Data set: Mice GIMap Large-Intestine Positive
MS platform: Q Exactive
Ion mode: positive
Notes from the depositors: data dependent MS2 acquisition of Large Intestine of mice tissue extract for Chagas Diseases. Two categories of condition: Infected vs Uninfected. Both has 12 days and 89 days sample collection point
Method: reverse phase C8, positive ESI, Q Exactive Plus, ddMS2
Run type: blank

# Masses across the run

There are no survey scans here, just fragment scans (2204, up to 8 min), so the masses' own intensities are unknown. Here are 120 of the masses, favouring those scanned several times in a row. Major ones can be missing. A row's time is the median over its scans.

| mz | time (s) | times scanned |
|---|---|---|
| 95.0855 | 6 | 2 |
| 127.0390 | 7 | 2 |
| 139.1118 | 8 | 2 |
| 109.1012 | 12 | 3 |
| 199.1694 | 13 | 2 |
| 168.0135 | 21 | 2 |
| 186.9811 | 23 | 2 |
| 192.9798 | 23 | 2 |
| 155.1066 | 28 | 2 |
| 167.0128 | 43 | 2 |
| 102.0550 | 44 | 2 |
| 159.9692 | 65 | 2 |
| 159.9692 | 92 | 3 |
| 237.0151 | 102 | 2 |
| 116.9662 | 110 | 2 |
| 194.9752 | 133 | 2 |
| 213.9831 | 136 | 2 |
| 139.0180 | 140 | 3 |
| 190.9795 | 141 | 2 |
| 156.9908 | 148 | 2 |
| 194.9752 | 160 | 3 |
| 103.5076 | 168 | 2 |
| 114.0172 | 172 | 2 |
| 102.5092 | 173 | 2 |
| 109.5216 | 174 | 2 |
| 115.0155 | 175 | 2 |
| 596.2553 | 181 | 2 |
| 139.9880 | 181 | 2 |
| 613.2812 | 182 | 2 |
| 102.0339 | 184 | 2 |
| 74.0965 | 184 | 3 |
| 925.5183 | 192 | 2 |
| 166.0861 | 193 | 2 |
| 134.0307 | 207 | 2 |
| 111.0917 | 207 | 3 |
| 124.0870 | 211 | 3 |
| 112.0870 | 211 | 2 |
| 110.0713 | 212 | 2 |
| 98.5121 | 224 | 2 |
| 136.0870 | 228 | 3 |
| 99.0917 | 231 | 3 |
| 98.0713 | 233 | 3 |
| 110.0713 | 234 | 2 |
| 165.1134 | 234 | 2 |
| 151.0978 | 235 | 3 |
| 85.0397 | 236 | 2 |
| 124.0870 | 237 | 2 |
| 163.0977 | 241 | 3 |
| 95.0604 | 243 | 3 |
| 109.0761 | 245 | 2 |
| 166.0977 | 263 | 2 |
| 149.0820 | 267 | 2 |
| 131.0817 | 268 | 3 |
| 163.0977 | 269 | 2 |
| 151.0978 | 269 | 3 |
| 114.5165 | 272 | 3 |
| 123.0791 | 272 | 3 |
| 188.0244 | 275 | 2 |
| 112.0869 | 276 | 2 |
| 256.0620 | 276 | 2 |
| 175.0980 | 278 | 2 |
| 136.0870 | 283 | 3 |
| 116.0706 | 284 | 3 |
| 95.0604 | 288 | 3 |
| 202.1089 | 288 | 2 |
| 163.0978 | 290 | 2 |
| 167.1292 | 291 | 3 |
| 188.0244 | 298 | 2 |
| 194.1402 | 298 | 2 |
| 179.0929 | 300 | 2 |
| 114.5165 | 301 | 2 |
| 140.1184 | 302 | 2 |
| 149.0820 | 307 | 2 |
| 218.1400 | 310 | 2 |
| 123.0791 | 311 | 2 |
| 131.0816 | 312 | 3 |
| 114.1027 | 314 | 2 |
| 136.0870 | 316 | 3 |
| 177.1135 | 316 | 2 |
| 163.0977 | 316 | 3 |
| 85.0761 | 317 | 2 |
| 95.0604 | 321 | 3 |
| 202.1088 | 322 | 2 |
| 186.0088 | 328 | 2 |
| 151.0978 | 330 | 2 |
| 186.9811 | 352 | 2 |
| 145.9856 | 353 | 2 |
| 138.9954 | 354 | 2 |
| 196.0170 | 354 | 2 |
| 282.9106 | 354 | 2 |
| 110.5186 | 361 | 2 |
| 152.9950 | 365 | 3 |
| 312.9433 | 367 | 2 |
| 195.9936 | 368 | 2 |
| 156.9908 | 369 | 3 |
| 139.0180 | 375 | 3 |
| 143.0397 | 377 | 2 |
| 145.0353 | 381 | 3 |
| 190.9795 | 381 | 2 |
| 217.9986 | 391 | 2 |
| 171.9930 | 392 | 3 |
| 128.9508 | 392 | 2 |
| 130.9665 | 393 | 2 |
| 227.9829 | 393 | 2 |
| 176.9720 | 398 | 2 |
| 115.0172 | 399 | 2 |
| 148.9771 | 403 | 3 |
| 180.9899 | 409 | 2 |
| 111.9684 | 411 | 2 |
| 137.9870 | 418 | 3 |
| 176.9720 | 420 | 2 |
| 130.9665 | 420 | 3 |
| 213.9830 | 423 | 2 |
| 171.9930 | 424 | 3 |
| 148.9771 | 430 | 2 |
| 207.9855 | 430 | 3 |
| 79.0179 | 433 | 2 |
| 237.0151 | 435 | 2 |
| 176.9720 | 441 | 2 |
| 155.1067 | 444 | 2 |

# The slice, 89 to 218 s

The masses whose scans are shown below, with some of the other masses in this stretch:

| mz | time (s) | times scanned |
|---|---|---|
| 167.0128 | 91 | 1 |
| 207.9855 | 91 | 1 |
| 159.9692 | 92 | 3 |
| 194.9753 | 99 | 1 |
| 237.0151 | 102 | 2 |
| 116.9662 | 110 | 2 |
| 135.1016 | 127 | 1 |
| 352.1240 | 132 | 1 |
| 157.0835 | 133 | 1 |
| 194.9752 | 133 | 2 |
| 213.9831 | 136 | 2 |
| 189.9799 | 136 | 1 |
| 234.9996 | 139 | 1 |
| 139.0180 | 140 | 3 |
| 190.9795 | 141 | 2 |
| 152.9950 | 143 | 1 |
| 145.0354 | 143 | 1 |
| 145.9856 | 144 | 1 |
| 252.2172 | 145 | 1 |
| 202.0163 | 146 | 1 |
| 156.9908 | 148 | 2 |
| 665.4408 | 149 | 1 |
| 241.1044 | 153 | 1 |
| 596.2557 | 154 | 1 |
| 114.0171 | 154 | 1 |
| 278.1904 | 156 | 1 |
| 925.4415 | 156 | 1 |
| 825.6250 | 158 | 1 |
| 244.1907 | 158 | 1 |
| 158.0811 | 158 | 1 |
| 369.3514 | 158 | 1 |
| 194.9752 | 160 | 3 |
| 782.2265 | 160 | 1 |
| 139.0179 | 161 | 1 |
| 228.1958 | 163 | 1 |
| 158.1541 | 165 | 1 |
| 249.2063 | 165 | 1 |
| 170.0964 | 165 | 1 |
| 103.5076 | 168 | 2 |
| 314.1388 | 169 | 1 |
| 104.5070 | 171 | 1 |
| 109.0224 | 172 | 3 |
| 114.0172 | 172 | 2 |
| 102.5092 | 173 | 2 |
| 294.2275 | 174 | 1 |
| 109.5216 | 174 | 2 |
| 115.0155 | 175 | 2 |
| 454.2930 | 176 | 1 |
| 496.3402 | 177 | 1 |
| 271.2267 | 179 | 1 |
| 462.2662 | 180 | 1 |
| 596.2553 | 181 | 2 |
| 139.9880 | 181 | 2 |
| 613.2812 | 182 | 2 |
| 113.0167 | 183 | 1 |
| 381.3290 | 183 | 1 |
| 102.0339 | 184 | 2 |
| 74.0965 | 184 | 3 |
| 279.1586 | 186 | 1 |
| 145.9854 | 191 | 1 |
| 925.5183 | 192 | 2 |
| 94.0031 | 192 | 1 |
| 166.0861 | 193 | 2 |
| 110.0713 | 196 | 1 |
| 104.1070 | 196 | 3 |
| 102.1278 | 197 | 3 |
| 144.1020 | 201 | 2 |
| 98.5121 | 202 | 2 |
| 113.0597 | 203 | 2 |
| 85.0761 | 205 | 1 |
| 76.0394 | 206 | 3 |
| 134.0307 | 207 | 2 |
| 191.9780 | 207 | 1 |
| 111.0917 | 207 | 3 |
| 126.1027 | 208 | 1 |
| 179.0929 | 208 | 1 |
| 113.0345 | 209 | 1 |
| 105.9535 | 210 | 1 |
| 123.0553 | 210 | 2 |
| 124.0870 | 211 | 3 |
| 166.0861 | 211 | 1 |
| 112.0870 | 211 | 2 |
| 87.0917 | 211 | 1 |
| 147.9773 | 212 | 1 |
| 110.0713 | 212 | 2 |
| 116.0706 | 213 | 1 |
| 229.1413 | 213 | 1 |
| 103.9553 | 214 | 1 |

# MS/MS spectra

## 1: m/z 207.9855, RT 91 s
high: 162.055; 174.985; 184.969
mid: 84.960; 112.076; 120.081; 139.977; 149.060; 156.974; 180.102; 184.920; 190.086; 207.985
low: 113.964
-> No confident formula. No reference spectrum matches.

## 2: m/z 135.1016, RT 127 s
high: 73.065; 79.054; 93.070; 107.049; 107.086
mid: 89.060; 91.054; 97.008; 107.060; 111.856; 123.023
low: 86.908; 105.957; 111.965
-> [M+H]+ of C6H14O3; best candidate, uncertain: 2-(2-Ethoxyethoxy)ethanol, CCOCCOCCO.

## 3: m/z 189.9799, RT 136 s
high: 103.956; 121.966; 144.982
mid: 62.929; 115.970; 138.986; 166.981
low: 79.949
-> Reads as inorganic or metal-containing ion. Confidence 0.80.

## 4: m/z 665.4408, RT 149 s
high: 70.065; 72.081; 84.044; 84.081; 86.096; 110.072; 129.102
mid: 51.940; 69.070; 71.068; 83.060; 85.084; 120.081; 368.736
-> Small ions: 129.102 C6H13N2O+, 120.081 C8H10N+, 110.072 C5H8N3+, 86.096 C5H12N+, 84.081 C5H10N+, 84.044 C4H6NO+, 83.060 C4H7N2+, 72.081 C4H10N+, 70.065 C4H8N+, 69.070 C5H9+. Commonly read as 110.072 (histidine immonium), 86.096 (leucine or isoleucine immonium), 84.081 (lysine or pipecolate immonium), though other structures fit. No confident formula. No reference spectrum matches.

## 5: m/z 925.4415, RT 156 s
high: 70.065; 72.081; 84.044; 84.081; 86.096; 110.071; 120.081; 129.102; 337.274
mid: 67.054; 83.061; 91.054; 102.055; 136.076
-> Small ions: 136.076 C8H10NO+, 129.102 C6H13N2O+, 120.081 C8H10N+, 110.071 C5H8N3+, 102.055 C4H8NO2+, 91.054 C7H7+, 86.096 C5H12N+, 84.081 C5H10N+, 84.044 C4H6NO+, 83.061 C4H7N2+, 72.081 C4H10N+, 70.065 C4H8N+, 67.054 C5H7+. Commonly read as 120.081 (phenylalanine immonium), 110.071 (histidine immonium), 86.096 (leucine or isoleucine immonium), though other structures fit. No confident formula. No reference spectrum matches.

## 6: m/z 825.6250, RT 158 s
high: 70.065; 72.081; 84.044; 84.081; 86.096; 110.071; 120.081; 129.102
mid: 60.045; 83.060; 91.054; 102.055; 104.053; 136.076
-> Small ions: 136.076 C8H10NO+, 129.102 C6H13N2O+, 120.081 C8H10N+, 110.071 C5H8N3+, 102.055 C4H8NO2+, 91.054 C7H7+, 86.096 C5H12N+, 84.081 C5H10N+, 84.044 C4H6NO+, 83.060 C4H7N2+, 72.081 C4H10N+, 70.065 C4H8N+, 60.045 C2H6NO+. Commonly read as 136.076 (tyrosine immonium), 120.081 (phenylalanine immonium), 110.071 (histidine immonium), though other structures fit. No confident formula. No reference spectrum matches.

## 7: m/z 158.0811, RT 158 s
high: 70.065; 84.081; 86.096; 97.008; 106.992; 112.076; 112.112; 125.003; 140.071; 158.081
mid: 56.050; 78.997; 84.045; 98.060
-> Composition C7H12NO3+; not identified further. Confidence 0.94.
Peak formulas, by exact mass:
- 56.050 C3H6N+ (C4H6O3 lost)
- 70.065 C4H8N+ (C3H4O3 lost)
- 84.045 C4H6NO+ (C3H6O2 lost)
- 84.081 C5H10N+ (C2H2O3 lost)
- 86.096 C5H12N+ (C2O3 lost)
- 98.060 C5H8NO+ (C2H4O2 lost)
- 112.076 C6H10NO+ (CH2O2 lost)
- 140.071 C7H10NO2+ (H2O lost)
- 158.081 C7H12NO3+ precursor

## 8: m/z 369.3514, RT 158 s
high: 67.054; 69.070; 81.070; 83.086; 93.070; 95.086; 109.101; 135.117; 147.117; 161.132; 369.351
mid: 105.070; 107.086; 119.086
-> Composition C27H45+; not identified further. Confidence 1.00. Class: Steroids and steroid derivatives.
Peak formulas, by exact mass:
- 67.054 C5H7+
- 69.070 C5H9+
- 81.070 C6H9+
- 83.086 C6H11+
- 93.070 C7H9+
- 95.086 C7H11+
- 105.070 C8H9+
- 107.086 C8H11+
- 109.101 C8H13+
- 119.086 C9H11+
- 135.117 C10H15+
- 147.117 C11H15+
- 161.132 C12H17+
- 369.351 C27H45+ precursor

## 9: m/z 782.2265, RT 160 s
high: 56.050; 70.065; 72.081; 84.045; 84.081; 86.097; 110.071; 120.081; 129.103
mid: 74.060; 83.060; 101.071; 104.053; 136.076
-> Small ions: 136.076 C8H10NO+, 129.103 C6H13N2O+, 120.081 C8H10N+, 110.071 C5H8N3+, 101.071 C4H9N2O+, 86.097 C5H12N+, 84.081 C5H10N+, 84.045 C4H6NO+, 83.060 C4H7N2+, 74.060 C3H8NO+, 72.081 C4H10N+, 70.065 C4H8N+, 56.050 C3H6N+. Commonly read as 120.081 (phenylalanine immonium), 110.071 (histidine immonium), 86.097 (leucine or isoleucine immonium), though other structures fit. No confident formula. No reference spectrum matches.

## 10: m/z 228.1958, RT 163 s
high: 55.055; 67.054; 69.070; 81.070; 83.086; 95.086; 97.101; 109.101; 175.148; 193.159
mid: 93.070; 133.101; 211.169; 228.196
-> Composition C13H26NO2+; not identified further. Confidence 1.00.
Peak formulas, by exact mass:
- 55.055 C4H7+ (C9H19NO2 lost)
- 67.054 C5H7+ (C8H19NO2 lost)
- 69.070 C5H9+ (C8H17NO2 lost)
- 81.070 C6H9+ (C7H17NO2 lost)
- 83.086 C6H11+ (C7H15NO2 lost)
- 93.070 C7H9+
- 95.086 C7H11+ (C6H15NO2 lost)
- 97.101 C7H13+ (C6H13NO2 lost)
- 109.101 C8H13+ (C5H13NO2 lost)
- 133.101 C10H13+
- 175.148 C13H19+ (2 H2O + NH3 lost)
- 193.159 C13H21O+ (H2O + NH3 lost)
- 211.169 C13H23O2+ (NH3 lost)
- 228.196 C13H26NO2+ precursor

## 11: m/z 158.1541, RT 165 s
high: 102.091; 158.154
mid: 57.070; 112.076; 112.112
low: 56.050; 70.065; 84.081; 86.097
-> Likely formula C9H19NO ([M+H]+, ion C9H20NO+). Confidence 0.99.
Peak formulas, by exact mass:
- 56.050 C3H6N+ (C6H14O lost)
- 57.070 C4H9+ (C5H11NO lost)
- 70.065 C4H8N+ (C5H12O lost)
- 84.081 C5H10N+ (C4H10O lost)
- 86.097 C5H12N+ (C4H8O lost)
- 102.091 C5H12NO+ (C4H8 lost)
- 112.112 C7H14N+ (C2H6O lost)
- 158.154 C9H20NO+ precursor
Possible structures for C9H19NO [M+H]+ (probability):
- 12% N,N-dibutylformamide, CCCCN(C=O)CCCC
- 4% N-(2-methylpropyl)pentanamide, CCCCC(=O)NCC(C)C
- 84% other

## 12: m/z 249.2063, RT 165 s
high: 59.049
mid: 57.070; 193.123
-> Likely formula C13H28O4 ([M+H]+, ion C13H29O4+). Confidence 1.00. Class: Organooxygen compounds.
Peak formulas, by exact mass:
- 57.070 C4H9+ (C9H20O4 lost)
- 59.049 C3H7O+ (C10H22O3 lost)
Possible structures for C13H28O4 [M+H]+ (probability):
- 6% 2-[2-(2-butoxypropoxy)propoxy]propan-1-ol, CCCCOC(C)COC(C)COC(C)CO
- 6% 3-[3-(3-butoxypropoxy)propoxy]propan-1-ol, CCCCOCCCOCCCOCCCO
- 88% other

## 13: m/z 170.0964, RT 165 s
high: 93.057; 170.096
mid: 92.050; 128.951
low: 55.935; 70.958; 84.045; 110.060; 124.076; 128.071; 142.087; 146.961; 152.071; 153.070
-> Composition C12H12N+; not identified further. Confidence 1.00.
Peak formulas, by exact mass:
- 92.050 C6H6N+ (C6H6 lost)
- 93.057 C6H7N+•
- 153.070 C12H9+ (NH3 lost)
- 170.096 C12H12N+ precursor

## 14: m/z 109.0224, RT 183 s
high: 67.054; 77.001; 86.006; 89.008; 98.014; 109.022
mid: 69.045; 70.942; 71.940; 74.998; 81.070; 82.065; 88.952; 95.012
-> No confident formula. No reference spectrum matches.

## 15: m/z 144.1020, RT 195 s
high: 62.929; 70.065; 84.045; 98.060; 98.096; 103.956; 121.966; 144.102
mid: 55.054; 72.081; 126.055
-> Composition C7H14NO2+; not identified further. A better scan would help confirm this. Confidence 0.92.
Peak formulas, by exact mass:
- 55.054 C4H7+ (C3H7NO2 lost)
- 70.065 C4H8N+ (C3H6O2 lost)
- 72.081 C4H10N+ (C3H4O2 lost)
- 84.045 C4H6NO+ (C3H8O lost)
- 98.060 C5H8NO+ (C2H6O lost)
- 98.096 C6H12N+ (CH2O2 lost)
- 144.102 C7H14NO2+ precursor

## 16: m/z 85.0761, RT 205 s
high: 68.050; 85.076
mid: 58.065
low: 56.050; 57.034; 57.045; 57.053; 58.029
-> Best ion formula, uncertain: C4H9N2+. A better scan would help confirm this. Confidence 0.89.
Peak formulas, by exact mass:
- 56.050 C3H6N+ (CH3N lost)
- 57.045 C2H5N2+ (C2H4 lost)
- 58.065 C3H8N+ (HCN lost)
- 68.050 C4H6N+ (NH3 lost)
- 85.076 C4H9N2+ precursor

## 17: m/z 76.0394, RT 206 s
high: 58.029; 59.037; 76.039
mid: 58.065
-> Likely formula C2H5NO2 ([M+H]+, ion C2H6NO2+). Confidence 0.99.
Peak formulas, by exact mass:
- 58.029 C2H4NO+ (H2O lost)
- 76.039 C2H6NO2+ precursor
Possible structures for C2H5NO2 [M+H]+ (probability):
- 22% aci-nitroethane, CC=[N+]([O-])O
- 11% Acetohydroxamic acid, CC(=O)NO
- 4% N-hydroxy-N-methylformamide, CN(O)C=O
- 3% N-methoxymethanimine oxide, C=[N+]([O-])OC
- 60% other

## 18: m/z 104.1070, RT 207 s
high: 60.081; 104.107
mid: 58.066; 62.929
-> [M]+ of C5H14NO; best candidate, uncertain: Choline, C[N+](C)(C)CCO. Confidence 0.65.
Peak formulas, by exact mass:
- 58.066 C3H8N+ (C2H6O lost)
- 60.081 C3H10N+ (C2H4O lost)
- 104.107 C5H14NO+ precursor
Possible structures for C5H14NO [M]+ (probability):
- 65% Choline, C[N+](C)(C)CCO
- 35% other

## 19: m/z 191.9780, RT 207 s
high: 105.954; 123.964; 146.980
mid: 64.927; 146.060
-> Formula candidates: C5H6NO3S2+ 0.57. The first would be C5H5NO3S2 as [M+H]+. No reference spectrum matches.

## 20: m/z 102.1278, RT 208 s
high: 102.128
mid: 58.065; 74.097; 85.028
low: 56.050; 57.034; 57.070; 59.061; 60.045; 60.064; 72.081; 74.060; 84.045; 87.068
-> [M+H]+ of C6H15N; best candidate, uncertain: Triethylamine, CCN(CC)CC. Confidence 0.70.
Peak formulas, by exact mass:
- 57.070 C4H9+ (C2H7N lost)
- 58.065 C3H8N+ (C3H8 lost)
- 72.081 C4H10N+ (C2H6 lost)
- 74.097 C4H12N+ (C2H4 lost)
- 102.128 C6H16N+ precursor
Possible structures for C6H15N [M+H]+ (probability):
- 70% Triethylamine, CCN(CC)CC
- 5% hexylamine, CCCCCCN
- 25% other

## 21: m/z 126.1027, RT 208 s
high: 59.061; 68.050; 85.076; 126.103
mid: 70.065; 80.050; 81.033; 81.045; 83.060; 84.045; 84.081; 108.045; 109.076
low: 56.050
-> Composition C6H12N3+; not identified further. Confidence 1.00.
Peak formulas, by exact mass:
- 56.050 C3H6N+ (C3H6N2 lost)
- 59.061 C2H7N2+ (C4H5N lost)
- 68.050 C4H6N+ (C2H6N2 lost)
- 70.065 C4H8N+ (C2H4N2 lost)
- 80.050 C5H6N+ (CH6N2 lost)
- 81.045 C4H5N2+ (C2H7N lost)
- 83.060 C4H7N2+ (C2H5N lost)
- 84.081 C5H10N+ (CH2N2 lost)
- 85.076 C4H9N2+ (C2H3N lost)
- 109.076 C6H9N2+ (NH3 lost)
- 126.103 C6H12N3+ precursor

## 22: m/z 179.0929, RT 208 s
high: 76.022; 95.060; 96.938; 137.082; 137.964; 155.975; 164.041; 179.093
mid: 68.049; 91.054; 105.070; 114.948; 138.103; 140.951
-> Best ion formula, uncertain: C8H11N4O+.

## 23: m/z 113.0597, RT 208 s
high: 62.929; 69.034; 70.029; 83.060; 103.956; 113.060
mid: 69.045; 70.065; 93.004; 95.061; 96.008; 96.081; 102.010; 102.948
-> Composition C6H9O2+; not identified further. A better scan would help confirm this.

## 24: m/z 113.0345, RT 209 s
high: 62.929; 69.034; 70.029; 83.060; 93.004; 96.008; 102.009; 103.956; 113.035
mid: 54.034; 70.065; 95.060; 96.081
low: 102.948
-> Likely formula C4H4N2O2 ([M+H]+, ion C4H5N2O2+).

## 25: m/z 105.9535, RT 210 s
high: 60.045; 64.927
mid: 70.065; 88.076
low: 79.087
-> No confident formula. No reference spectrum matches.

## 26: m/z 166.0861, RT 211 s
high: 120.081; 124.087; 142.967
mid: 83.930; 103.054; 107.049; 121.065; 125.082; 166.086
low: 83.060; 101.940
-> Likely formula C9H11NO2 ([M+H]+, ion C9H12NO2+).

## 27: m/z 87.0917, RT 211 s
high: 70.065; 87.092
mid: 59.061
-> [M+H]+ of C4H10N2; best candidate, uncertain: Piperazine, C1CNCCN1. Confidence 0.63.
Peak formulas, by exact mass:
- 59.061 C2H7N2+ (C2H4 lost)
- 70.065 C4H8N+ (NH3 lost)
- 87.092 C4H11N2+ precursor
Possible structures for C4H10N2 [M+H]+ (probability):
- 63% Piperazine, C1CNCCN1
- 37% other

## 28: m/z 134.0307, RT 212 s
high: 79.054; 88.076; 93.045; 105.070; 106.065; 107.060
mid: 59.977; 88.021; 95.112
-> No confident formula. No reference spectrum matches.

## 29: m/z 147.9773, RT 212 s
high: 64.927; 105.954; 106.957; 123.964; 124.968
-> Reads as inorganic or metal-containing ion. Confidence 0.80.

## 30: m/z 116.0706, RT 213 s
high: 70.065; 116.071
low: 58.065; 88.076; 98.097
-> Likely Proline, O=C(O)C1CCCN1 (C5H9NO2, [M+H]+). Confidence 0.81. Class: Carboxylic acids and derivatives.
Peak formulas, by exact mass:
- 58.065 C3H8N+ (C2H2O2 lost)
- 70.065 C4H8N+ pyrrolinium (proline/pyrrolidine immonium)
- 88.076 C4H10NO+ (CO lost)
- 116.071 C5H10NO2+ precursor
Possible structures for C5H9NO2 [M+H]+ (probability):
- 81% Proline, O=C(O)C1CCCN1
- 19% other

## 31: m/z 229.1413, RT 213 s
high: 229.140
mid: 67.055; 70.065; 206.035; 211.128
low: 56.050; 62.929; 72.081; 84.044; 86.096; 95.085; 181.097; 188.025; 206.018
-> Small ions: 86.096 C5H12N+, 72.081 C4H10N+, 70.065 C4H8N+, 56.050 C3H6N+. Commonly read as 86.096 (leucine or isoleucine immonium), 70.065 (proline immonium), though other structures fit. No confident formula. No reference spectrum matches.

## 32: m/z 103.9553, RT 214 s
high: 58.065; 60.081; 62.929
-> No confident formula. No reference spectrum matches.

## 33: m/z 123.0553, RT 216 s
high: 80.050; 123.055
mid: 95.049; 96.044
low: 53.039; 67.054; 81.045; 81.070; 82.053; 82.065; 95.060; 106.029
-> [M+H]+ of C6H6N2O; a weak lead is Nicotinamide, NC(=O)c1cccnc1 or something close to it. Confidence 0.66.
Peak formulas, by exact mass:
- 53.039 C4H5+ (C2H2N2O lost)
- 67.054 C5H7+ (CN2O lost)
- 80.050 C5H6N+ (HNCO lost)
- 81.045 C4H5N2+ (C2H2O lost)
- 95.060 C5H7N2+ (CO lost)
- 96.044 C5H6NO+ (HCN lost)
- 106.029 C6H4NO+ (NH3 lost)
- 123.055 C6H7N2O+ precursor
Possible structures for C6H6N2O [M+H]+ (probability):
- 41% Nicotinamide, NC(=O)c1cccnc1
- 59% other

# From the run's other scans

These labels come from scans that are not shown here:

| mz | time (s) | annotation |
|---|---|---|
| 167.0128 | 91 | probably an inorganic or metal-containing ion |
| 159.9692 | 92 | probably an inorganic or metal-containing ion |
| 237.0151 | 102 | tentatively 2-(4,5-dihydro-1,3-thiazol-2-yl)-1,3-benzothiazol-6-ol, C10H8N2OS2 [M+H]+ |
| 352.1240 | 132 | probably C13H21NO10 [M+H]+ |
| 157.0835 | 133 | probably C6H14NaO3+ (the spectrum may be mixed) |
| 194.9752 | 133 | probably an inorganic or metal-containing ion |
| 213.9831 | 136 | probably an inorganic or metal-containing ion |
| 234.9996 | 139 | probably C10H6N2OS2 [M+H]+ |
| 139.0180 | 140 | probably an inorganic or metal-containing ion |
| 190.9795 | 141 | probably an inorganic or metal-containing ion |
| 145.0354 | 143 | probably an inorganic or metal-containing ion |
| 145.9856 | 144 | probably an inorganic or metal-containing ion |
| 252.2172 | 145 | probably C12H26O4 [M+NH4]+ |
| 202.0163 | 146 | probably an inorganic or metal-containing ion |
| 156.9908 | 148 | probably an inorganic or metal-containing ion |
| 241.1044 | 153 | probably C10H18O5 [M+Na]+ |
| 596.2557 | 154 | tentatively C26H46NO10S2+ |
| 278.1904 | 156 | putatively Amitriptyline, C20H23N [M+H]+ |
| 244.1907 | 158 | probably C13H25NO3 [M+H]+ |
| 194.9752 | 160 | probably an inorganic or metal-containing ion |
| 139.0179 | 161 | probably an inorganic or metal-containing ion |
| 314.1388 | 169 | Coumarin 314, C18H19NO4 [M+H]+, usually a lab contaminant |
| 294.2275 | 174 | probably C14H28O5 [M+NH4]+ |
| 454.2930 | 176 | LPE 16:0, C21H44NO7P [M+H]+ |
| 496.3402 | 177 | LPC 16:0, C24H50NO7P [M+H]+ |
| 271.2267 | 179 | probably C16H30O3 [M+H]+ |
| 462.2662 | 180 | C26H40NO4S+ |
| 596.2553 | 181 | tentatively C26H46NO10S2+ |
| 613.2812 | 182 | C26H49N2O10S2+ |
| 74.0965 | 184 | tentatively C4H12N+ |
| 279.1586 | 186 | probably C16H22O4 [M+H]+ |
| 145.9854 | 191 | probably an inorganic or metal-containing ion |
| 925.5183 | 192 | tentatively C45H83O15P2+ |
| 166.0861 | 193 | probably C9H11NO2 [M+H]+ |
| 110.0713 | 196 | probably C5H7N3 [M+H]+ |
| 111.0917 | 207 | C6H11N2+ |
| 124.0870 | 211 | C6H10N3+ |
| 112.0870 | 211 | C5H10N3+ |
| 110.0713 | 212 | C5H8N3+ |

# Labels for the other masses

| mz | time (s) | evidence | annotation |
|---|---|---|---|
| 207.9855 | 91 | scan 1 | unknown |
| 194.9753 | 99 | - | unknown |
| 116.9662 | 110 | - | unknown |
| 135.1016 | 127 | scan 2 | tentatively 2-(2-Ethoxyethoxy)ethanol, C6H14O3 [M+H]+, usually a lab contaminant |
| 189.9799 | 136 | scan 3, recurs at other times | probably an inorganic or metal-containing ion (perhaps background, or a peak's tail) |
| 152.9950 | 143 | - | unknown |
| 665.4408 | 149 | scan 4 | unknown |
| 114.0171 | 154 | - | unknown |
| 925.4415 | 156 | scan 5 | unknown |
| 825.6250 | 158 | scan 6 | unknown |
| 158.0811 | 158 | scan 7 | C7H12NO3+ |
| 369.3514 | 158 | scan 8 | C27H45+ |
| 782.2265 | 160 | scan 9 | unknown |
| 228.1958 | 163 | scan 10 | C13H26NO2+ |
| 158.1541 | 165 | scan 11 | probably C9H19NO [M+H]+ |
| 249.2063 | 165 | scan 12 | probably C13H28O4 [M+H]+ |
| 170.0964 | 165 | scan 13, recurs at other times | C12H12N+ (perhaps background, or a peak's tail) |
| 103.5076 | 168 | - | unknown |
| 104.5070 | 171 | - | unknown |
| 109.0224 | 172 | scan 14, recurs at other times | unknown (perhaps background, or a peak's tail) |
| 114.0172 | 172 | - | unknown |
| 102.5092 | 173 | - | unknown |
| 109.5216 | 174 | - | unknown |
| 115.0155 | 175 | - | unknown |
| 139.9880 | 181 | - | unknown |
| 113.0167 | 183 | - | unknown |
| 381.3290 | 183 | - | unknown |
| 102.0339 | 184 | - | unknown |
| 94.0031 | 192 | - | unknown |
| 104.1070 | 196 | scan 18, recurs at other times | tentatively Choline, C5H14NO [M]+ (perhaps background, or a peak's tail) |
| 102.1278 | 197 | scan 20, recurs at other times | tentatively Triethylamine, C6H15N [M+H]+, usually a lab contaminant (perhaps background, or a peak's tail) |
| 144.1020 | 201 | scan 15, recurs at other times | probably C7H14NO2+ (perhaps background, or a peak's tail) |
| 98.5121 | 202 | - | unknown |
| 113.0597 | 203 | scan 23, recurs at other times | probably C6H9O2+ (perhaps background, or a peak's tail) |
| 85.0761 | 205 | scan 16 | tentatively C4H9N2+ |
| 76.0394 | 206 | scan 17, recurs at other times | probably C2H5NO2 [M+H]+ (perhaps background, or a peak's tail) |
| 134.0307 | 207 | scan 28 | unknown |
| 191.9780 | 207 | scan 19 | unknown |
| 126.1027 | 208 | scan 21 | C6H12N3+ |
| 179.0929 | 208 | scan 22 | tentatively C8H11N4O+ |
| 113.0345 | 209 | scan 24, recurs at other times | probably C4H4N2O2 [M+H]+ (perhaps background, or a peak's tail) |
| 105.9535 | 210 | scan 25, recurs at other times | unknown (perhaps background, or a peak's tail) |
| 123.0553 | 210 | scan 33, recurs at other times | tentatively Nicotinamide or an isomer, C6H6N2O [M+H]+ (perhaps background, or a peak's tail) |
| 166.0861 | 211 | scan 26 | probably C9H11NO2 [M+H]+ |
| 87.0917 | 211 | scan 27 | tentatively Piperazine, C4H10N2 [M+H]+ |
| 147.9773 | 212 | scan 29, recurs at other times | probably an inorganic or metal-containing ion (perhaps background, or a peak's tail) |
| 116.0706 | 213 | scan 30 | likely Proline, C5H9NO2 [M+H]+ |
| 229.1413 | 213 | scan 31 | unknown |
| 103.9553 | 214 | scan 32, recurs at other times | unknown (perhaps background, or a peak's tail) |